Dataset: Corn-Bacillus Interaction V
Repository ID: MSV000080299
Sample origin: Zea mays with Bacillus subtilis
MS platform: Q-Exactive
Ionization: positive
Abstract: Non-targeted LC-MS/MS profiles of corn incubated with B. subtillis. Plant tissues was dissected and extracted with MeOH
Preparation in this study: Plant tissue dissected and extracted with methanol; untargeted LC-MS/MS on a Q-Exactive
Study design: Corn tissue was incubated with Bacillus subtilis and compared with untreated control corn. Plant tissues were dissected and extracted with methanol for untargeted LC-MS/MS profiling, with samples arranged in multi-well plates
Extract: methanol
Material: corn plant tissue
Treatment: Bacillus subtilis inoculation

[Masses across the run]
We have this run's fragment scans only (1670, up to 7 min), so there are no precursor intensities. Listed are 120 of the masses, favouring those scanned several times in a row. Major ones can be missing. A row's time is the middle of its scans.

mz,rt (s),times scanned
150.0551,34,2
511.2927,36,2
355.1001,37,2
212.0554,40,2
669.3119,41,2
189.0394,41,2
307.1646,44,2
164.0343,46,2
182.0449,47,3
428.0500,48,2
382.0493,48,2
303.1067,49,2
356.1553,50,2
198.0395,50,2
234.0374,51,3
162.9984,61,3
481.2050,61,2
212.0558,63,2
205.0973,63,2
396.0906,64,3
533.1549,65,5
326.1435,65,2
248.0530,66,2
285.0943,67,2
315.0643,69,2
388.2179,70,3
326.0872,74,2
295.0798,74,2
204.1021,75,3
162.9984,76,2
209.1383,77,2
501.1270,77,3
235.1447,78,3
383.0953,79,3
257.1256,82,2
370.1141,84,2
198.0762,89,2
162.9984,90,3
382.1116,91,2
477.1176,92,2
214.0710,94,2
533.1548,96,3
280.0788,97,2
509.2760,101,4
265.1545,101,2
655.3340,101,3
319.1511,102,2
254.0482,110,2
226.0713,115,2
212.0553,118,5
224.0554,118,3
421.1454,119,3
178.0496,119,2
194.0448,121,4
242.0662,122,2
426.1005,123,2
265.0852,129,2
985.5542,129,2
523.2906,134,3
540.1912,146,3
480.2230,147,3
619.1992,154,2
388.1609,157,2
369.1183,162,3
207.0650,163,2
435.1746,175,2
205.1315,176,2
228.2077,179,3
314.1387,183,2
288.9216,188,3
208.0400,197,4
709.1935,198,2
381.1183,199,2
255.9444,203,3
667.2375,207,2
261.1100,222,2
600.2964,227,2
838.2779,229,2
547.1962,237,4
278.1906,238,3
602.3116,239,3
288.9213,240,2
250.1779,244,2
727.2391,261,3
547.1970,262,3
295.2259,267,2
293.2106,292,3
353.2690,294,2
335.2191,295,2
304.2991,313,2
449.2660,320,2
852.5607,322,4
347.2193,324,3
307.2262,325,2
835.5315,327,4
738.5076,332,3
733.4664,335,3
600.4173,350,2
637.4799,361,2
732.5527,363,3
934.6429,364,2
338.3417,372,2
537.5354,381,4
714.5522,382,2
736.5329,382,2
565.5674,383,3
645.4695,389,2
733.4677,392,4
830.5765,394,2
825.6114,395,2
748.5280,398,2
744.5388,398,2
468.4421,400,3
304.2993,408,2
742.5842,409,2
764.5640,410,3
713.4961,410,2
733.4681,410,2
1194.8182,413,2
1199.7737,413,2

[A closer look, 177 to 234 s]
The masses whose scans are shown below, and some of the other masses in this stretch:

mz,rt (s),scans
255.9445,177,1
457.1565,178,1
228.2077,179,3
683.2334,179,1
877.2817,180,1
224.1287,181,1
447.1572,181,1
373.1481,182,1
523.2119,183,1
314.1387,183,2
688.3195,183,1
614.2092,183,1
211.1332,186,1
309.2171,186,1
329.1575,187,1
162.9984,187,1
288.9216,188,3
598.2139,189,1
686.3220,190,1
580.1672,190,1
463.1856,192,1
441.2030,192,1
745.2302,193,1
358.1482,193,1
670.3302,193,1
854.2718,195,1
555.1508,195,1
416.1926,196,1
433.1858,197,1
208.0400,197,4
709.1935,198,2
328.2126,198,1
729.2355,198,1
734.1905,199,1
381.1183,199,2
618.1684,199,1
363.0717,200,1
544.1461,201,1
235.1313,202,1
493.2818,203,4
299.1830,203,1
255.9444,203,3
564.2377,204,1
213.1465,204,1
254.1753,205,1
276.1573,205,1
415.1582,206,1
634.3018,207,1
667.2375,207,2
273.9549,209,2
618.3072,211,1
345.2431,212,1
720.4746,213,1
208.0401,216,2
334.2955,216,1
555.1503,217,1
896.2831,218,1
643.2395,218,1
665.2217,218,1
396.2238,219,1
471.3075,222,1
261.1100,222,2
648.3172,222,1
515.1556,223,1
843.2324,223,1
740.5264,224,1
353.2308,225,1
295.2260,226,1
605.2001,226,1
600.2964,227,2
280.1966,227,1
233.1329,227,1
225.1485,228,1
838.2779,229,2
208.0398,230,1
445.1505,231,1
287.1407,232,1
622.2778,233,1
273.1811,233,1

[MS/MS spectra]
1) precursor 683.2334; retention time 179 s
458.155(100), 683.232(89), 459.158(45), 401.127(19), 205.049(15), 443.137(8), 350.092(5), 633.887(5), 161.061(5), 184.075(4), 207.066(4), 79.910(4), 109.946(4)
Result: Ion C33H40NaO14+, likely [M+Na]+ of C33H40O14; structure open.
Peak assignments:
- m/z 205.049 C11H9O4+
- m/z 401.127 C12H26NaO13+
- m/z 443.137 C14H28NaO14+
- m/z 458.155 C22H27NaO9+•
- m/z 683.232 C33H40NaO14+ (precursor)

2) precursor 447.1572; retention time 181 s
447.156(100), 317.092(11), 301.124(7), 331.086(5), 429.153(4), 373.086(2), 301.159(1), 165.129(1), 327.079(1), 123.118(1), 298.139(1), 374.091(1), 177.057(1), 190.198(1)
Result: Ion formula probably C20H28N2NaO6S+. A better scan would help confirm this.
Peak assignments:
- m/z 123.118 C9H15+
- m/z 301.124 C16H22NaO2S+
- m/z 317.092 C14H18N2NaO3S+
- m/z 327.079 C17H15N2O3S+
- m/z 447.156 C20H28N2NaO6S+ (precursor)

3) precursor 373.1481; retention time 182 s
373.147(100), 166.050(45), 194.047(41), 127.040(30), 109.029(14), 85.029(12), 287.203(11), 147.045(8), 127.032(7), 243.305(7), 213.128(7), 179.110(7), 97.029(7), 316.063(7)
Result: Ion formula probably C15H26NaO9+. This ion alone may not settle the call.

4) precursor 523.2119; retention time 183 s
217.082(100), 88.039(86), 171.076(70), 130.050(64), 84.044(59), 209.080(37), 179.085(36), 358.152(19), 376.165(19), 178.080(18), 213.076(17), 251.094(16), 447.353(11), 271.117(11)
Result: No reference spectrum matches. Formula: undetermined. Low-mass fragments fit 171.076 C7H11N2O3+, 130.050 C5H8NO3+, 88.039 C3H6NO2+, 84.044 C4H6NO+.

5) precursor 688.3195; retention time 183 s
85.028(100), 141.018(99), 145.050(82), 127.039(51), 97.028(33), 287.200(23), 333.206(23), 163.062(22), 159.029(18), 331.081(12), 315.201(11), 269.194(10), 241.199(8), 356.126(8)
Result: Ion formula probably C32H50NO15+.
Peak assignments:
- m/z 85.028 C4H5O2+
- m/z 97.028 C5H5O2+
- m/z 127.039 C6H7O3+
- m/z 141.018 C6H5O4+
- m/z 145.050 C6H9O4+
- m/z 159.029 C6H7O5+
- m/z 163.062 C9H9NO2+•
- m/z 287.200 C19H27O2+
- m/z 331.081 C17H15O7+
- m/z 333.206 C20H29O4+

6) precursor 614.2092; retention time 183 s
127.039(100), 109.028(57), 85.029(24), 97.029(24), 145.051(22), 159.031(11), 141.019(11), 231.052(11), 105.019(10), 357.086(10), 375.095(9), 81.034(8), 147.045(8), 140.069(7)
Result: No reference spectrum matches. Formula: undetermined. Low-mass fragments fit 127.039 C6H7O3+, 109.028 C6H5O2+, 105.019 C3H5O4+, 81.034 C5H5O+.

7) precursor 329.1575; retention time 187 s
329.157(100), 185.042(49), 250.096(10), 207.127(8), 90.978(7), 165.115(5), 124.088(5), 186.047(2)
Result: Ion C14H26NaO7+, likely [M+Na]+ of C14H26O7; structure open.
Peak assignments:
- m/z 185.042 C6H10NaO5+
- m/z 329.157 C14H26NaO7+ (precursor)

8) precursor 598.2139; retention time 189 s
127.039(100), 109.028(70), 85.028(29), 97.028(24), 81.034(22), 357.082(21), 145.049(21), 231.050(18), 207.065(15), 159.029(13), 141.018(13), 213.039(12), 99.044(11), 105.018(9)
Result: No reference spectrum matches. Ranked ion formulas (unconfirmed): C27H36NO14+, score 0.79. If right, neutral C27H32O14, [M+NH4]+. Under C27H36NO14+: fragments: 357.082 C15H17O10+, 231.050 C9H11O7+, 213.039 C9H9O6+, 207.065 C11H11O4+, 159.029 C6H7O5+, 145.049 C6H9O4+, 141.018 C6H5O4+, 127.039 C6H7O3+, 109.028 C6H5O2+, 105.018 C3H5O4+, 99.044 C5H7O2+, 97.028 C5H5O2+, 85.028 C4H5O2+, 81.034 C5H5O+.

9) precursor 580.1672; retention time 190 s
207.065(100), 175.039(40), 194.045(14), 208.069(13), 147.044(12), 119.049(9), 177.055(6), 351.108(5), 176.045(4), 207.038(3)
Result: Ion C26H30NO14+, likely [M+H]+ of C26H29NO14; structure open. Likely class: Cinnamic acids and derivatives.
Peak assignments:
- m/z 119.049 C8H7O+
- m/z 147.044 C9H7O2+
- m/z 175.039 C10H7O3+
- m/z 177.055 C10H9O3+
- m/z 194.045 C9H8NO4+
- m/z 207.065 C11H11O4+
- m/z 351.108 C17H19O8+

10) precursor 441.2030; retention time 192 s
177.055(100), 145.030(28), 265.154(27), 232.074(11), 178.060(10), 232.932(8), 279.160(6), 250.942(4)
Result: [M+H]+ of C24H28N2O6, probably Diferuloyl putrescine, COc1cc(C=CC(=O)NCCCCNC(=O)C=Cc2ccc(O)c(OC)c2)ccc1O. Likely class: Cinnamic acids and derivatives.
Chance of each structure for C24H28N2O6 [M+H]+:
- Diferuloyl putrescine, COc1cc(C=CC(=O)NCCCCNC(=O)C=Cc2ccc(O)c(OC)c2)ccc1O, p=0.77
- none of these, p=0.23
Peak assignments:
- m/z 177.055 C10H9O3+ feruloyl acylium
- m/z 232.074 C13H12O4+•
- m/z 265.154 C14H21N2O3+ (piece *NCCCCNC(=O)C=Cc1ccc(O)c(OC)c1)
- m/z 279.160 C16H23O4+

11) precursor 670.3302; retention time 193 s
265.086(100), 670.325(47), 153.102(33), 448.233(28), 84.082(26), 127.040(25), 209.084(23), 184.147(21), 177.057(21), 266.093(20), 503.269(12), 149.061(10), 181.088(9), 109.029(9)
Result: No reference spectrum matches. Formula: undetermined. Low-mass fragments fit 153.102 C8H13N2O+.

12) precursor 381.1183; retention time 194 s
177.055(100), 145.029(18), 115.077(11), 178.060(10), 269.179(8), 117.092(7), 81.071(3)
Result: Composition C18H21O9+; not identified further. Likely class: Cinnamic acids and derivatives. A better scan would help confirm this.
Chance of each structure for C18H22O10 [M+H-H2O]+:
- COc1cc(C=CC(=O)OCC2OC(O)C(O)C(OC(C)=O)C2O)ccc1O (in silico), p=0.08
- COc1cc(C=CC(=O)OC2C(O)OC(CO)C(O)C2OC(C)=O)ccc1O, p=0.05
- none of these, p=0.87
Peak assignments:
- m/z 145.029 C9H5O2+
- m/z 177.055 C10H9O3+

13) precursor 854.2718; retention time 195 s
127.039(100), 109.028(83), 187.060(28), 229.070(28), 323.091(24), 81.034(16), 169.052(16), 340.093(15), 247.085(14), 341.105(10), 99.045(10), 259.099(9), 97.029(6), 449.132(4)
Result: Ion formula probably C38H48NO21+.
Peak assignments:
- m/z 81.034 C5H5O+
- m/z 97.029 C5H5O2+
- m/z 99.045 C5H7O2+
- m/z 109.028 C6H5O2+
- m/z 127.039 C6H7O3+
- m/z 169.052 C11H7NO+•
- m/z 187.060 C8H11O5+
- m/z 229.070 C10H13O6+
- m/z 323.091 C19H15O5+
- m/z 340.093 C19H16O6+•
- m/z 341.105 C22H15NO3+•

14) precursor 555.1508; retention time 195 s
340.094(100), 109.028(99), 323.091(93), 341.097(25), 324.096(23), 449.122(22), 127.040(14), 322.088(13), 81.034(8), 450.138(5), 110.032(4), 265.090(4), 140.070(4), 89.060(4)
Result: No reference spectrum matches. Formula: undetermined. Low-mass fragments fit 109.028 C6H5O2+, 81.034 C5H5O+.

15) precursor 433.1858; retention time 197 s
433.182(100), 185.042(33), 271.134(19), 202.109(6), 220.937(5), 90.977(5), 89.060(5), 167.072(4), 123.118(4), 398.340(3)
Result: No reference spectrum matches. Formula: undetermined. Neutral losses: C6H10O5 to 271.134. Low-mass fragments fit 89.060 C4H9O2+.

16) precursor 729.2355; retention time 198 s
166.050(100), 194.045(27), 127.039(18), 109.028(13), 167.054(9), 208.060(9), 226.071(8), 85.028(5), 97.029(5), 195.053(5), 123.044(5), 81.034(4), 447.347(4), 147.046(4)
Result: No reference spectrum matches. Formula: undetermined. Low-mass fragments fit 127.039 C6H7O3+, 109.028 C6H5O2+, 97.029 C5H5O2+, 85.028 C4H5O2+.

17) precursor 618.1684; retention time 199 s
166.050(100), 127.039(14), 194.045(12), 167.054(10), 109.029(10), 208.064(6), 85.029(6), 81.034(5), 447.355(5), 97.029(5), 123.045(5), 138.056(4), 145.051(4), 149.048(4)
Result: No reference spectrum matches. Formula: undetermined. Low-mass fragments fit 127.039 C6H7O3+, 109.029 C6H5O2+.

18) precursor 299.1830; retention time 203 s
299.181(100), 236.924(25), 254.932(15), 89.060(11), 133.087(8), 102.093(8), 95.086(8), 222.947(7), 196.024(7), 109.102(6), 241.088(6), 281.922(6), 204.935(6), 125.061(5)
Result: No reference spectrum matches. Formula: undetermined. Low-mass fragments fit 133.087 C6H13O3+, 109.102 C8H13+, 89.060 C4H9O2+.

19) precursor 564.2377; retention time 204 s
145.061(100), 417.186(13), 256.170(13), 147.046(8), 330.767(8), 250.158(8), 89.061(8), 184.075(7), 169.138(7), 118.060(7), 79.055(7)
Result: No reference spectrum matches. Formula: undetermined. Low-mass fragments fit 145.061 C5H9N2O3+, 79.055 C6H7+.

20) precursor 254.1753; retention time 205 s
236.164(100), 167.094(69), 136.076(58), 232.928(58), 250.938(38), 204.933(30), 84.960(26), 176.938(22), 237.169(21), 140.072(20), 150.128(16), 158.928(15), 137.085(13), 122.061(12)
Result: Composition C14H24NO3+; not identified further. This ion alone may not settle the call.

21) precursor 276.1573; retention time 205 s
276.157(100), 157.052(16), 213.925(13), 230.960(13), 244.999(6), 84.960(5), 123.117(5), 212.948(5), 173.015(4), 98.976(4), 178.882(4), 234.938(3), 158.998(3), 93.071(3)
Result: Composition C14H23NNaO3+; not identified further. This ion alone may not settle the call.

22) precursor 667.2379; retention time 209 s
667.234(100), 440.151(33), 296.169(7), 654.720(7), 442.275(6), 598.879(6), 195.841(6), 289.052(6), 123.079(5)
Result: Ion C33H40NaO13+, likely [M+Na]+ of C33H40O13; structure open. A better scan would help confirm this.
Chance of each structure for C33H40O13 [M+Na]+:
- COc1cc(C(O)C(CO)Oc2c(OC)cc(C3OCC4C(c5cc(OC)c(O)c(OC)c5)OCC34)cc2OC)cc(OC)c1O, p=0.09
- COc1cc(C2OCC3C(c4cc(OC)c(OC(CO)C(O)c5ccc(OC)c(O)c5OC)c(OC)c4)OCC23)cc(OC)c1O, p=0.03
- none of these, p=0.88
Peak assignments:
- m/z 123.079 C6H12NaO+
- m/z 667.234 C33H40NaO13+ (precursor)

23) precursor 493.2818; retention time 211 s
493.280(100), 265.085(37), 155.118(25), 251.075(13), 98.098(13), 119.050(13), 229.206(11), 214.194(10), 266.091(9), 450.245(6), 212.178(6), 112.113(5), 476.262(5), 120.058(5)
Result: Composition C28H37N4O4+; not identified further. A better scan would help confirm this.

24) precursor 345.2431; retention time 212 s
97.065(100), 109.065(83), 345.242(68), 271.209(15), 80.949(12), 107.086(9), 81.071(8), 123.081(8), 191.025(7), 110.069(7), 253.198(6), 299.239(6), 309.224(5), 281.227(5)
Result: Ion C22H33O3+, likely [M+H]+ of C22H32O3; structure open. Likely class: Steroids and steroid derivatives. A better scan would help confirm this.
Chance of each structure for C22H32O3 [M+H]+:
- 3-oxo-23,24-bisnor-4-cholenoate, CC(C(=O)O)C1CCC2C3CCC4=CC(=O)CCC4(C)C3CCC12C, p=0.45
- CC(O)(C=O)C1CCC2C3CCC4=CC(=O)CCC4(C)C3CCC21C, p=0.05
- Testosterone propionate, CCC(=O)OC1CCC2C3CC=C4CC(=O)CCC4(C)C3CCC12C, p=0.04
- none of these, p=0.46
Peak assignments:
- m/z 81.071 C6H9+
- m/z 97.065 C6H9O+
- m/z 107.086 C8H11+
- m/z 109.065 C7H9O+
- m/z 123.081 C8H11O+
- m/z 281.227 C21H29+ (CH2O2 + H2O lost)
- m/z 345.242 C22H33O3+ (precursor)

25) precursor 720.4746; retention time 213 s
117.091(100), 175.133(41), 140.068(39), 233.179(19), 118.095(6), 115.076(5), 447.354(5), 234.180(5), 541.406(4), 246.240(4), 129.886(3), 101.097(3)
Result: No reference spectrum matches. Formula: undetermined. Low-mass fragments fit 117.091 C6H13O2+, 115.076 C6H11O2+.

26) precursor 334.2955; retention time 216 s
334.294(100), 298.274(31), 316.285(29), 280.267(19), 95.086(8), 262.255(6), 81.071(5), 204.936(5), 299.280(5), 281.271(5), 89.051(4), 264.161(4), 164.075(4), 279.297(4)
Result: Ion formula probably C18H40NO4+.
Peak assignments:
- m/z 81.071 C6H9+
- m/z 95.086 C7H11+
- m/z 298.274 C18H36NO2+ (2 H2O lost)
- m/z 316.285 C18H38NO3+ (H2O lost)
- m/z 334.294 C18H40NO4+ (precursor)

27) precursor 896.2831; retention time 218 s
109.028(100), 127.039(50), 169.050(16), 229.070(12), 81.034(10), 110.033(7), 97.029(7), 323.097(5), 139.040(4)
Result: Ion formula probably C40H50NO22+. A better scan would help confirm this.
Peak assignments:
- m/z 81.034 C5H5O+
- m/z 109.028 C6H5O2+
- m/z 127.039 C6H7O3+
- m/z 139.040 C7H7O3+
- m/z 169.050 C8H9O4+
- m/z 229.070 C10H13O6+
- m/z 323.097 C12H19O10+

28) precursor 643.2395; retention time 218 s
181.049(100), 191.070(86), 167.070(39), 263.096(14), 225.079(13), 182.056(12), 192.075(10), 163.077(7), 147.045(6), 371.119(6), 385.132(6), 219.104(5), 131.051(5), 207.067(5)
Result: Ion C33H39O13+, likely [M+H]+ of C33H38O13; structure open. A better scan would help confirm this.
Peak assignments:
- m/z 167.070 C9H11O3+
- m/z 181.049 C9H9O4+
- m/z 191.070 C11H11O3+
- m/z 371.119 C13H23O12+

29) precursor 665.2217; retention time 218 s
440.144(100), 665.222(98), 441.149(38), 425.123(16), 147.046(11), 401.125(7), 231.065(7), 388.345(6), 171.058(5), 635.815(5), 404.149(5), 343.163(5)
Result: Comes out with scan 28, and the two masses fit one molecule, C33H38O13, as [M+H]+ there and [M+Na]+ here. That would make the ion C33H38NaO13+.
Peak assignments:
- m/z 231.065 C13H11O4+
- m/z 401.125 C12H26NaO13+
- m/z 425.123 C23H21O8+
- m/z 440.144 C22H25NaO8+•
- m/z 665.222 C33H38NaO13+ (precursor)

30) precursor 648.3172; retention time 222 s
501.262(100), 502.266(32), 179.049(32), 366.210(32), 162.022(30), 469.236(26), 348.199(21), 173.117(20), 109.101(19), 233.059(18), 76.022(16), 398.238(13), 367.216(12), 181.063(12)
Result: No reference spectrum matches. Formula: undetermined. Low-mass fragments fit 173.117 C9H17O3+, 109.101 C8H13+.

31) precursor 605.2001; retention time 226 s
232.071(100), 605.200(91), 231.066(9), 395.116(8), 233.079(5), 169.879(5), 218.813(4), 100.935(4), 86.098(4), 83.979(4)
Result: Ion formula probably C31H34NaO11+.
Peak assignments:
- m/z 231.066 C13H11O4+
- m/z 232.071 C11H13NaO4+•
- m/z 233.079 C11H14NaO4+
- m/z 605.200 C31H34NaO11+ (precursor)

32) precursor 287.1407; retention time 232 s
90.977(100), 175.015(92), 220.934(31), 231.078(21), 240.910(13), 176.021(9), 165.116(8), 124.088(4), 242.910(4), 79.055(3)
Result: Ion formula probably C16H24KO2+. This ion alone may not settle the call. Some main peaks are unassigned, so the spectrum may be mixed.

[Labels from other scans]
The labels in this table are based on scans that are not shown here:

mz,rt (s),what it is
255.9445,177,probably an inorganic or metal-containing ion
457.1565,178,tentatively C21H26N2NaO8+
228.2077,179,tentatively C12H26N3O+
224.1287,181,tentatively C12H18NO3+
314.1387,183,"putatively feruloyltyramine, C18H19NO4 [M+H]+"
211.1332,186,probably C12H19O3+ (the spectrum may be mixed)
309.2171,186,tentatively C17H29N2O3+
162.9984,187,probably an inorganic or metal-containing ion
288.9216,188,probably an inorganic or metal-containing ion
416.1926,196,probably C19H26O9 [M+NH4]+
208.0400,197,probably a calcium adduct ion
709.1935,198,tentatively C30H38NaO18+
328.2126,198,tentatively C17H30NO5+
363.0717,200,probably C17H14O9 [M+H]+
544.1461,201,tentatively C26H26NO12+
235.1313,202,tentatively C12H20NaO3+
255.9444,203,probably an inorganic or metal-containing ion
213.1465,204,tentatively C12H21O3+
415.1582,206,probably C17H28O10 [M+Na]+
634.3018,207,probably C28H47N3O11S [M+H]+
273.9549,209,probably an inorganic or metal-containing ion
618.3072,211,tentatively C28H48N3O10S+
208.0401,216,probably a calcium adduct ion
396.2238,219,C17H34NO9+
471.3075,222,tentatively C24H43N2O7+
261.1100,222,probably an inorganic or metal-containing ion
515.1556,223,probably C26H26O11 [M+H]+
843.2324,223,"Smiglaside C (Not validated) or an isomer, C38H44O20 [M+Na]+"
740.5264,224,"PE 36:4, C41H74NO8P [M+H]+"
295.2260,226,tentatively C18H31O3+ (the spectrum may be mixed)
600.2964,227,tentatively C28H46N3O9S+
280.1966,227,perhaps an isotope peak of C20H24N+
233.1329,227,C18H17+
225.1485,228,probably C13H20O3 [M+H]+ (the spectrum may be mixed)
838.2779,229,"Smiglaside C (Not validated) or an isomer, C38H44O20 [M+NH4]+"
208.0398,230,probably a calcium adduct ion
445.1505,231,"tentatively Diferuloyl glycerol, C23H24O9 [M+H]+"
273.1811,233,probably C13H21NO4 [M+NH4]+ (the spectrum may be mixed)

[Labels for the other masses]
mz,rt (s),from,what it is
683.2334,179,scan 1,probably C33H40O14 [M+Na]+
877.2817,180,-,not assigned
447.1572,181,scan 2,tentatively C20H28N2NaO6S+
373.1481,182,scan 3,tentatively C15H26NaO9+
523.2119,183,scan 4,not assigned
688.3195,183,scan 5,tentatively C32H50NO15+
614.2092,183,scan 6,not assigned
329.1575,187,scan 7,probably C14H26O7 [M+Na]+
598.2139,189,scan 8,not assigned
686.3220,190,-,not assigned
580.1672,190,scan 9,probably C26H29NO14 [M+H]+
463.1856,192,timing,probably [M+Na]+ of the molecule that gives 441.2030 (likely Diferuloyl putrescine)
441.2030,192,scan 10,"likely Diferuloyl putrescine, C24H28N2O6 [M+H]+"
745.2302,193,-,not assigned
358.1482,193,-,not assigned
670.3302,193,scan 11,not assigned
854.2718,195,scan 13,tentatively C38H48NO21+
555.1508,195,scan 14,not assigned
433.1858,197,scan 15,not assigned
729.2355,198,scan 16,not assigned
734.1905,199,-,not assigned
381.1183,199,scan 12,probably C18H21O9+
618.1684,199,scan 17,not assigned
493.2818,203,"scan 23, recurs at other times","probably C28H37N4O4+ (perhaps background, or a peak's tail)"
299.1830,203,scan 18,not assigned
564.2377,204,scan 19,not assigned
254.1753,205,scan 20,probably C14H24NO3+
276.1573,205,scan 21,probably C14H23NNaO3+
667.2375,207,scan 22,probably C33H40O13 [M+Na]+
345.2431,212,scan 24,probably C22H32O3 [M+H]+
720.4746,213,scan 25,not assigned
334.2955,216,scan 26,tentatively C18H40NO4+
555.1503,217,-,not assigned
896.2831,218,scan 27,tentatively C40H50NO22+
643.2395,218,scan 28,probably C33H38O13 [M+H]+
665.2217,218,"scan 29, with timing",probably [M+Na]+ of the molecule that gives 643.2395 (C33H38O13)
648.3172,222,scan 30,not assigned
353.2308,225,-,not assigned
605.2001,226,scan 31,tentatively C31H34NaO11+
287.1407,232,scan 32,tentatively C16H24KO2+ (the spectrum may be mixed)
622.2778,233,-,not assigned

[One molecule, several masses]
- At 192 s, 2 masses probably come from one molecule, likely Diferuloyl putrescine (C24H28N2O6): 441.2030 [M+H]+ and 463.1856 [M+Na]+.
- At 218 s, 2 masses probably come from one molecule, C33H38O13: 643.2395 [M+H]+ and 665.2217 [M+Na]+.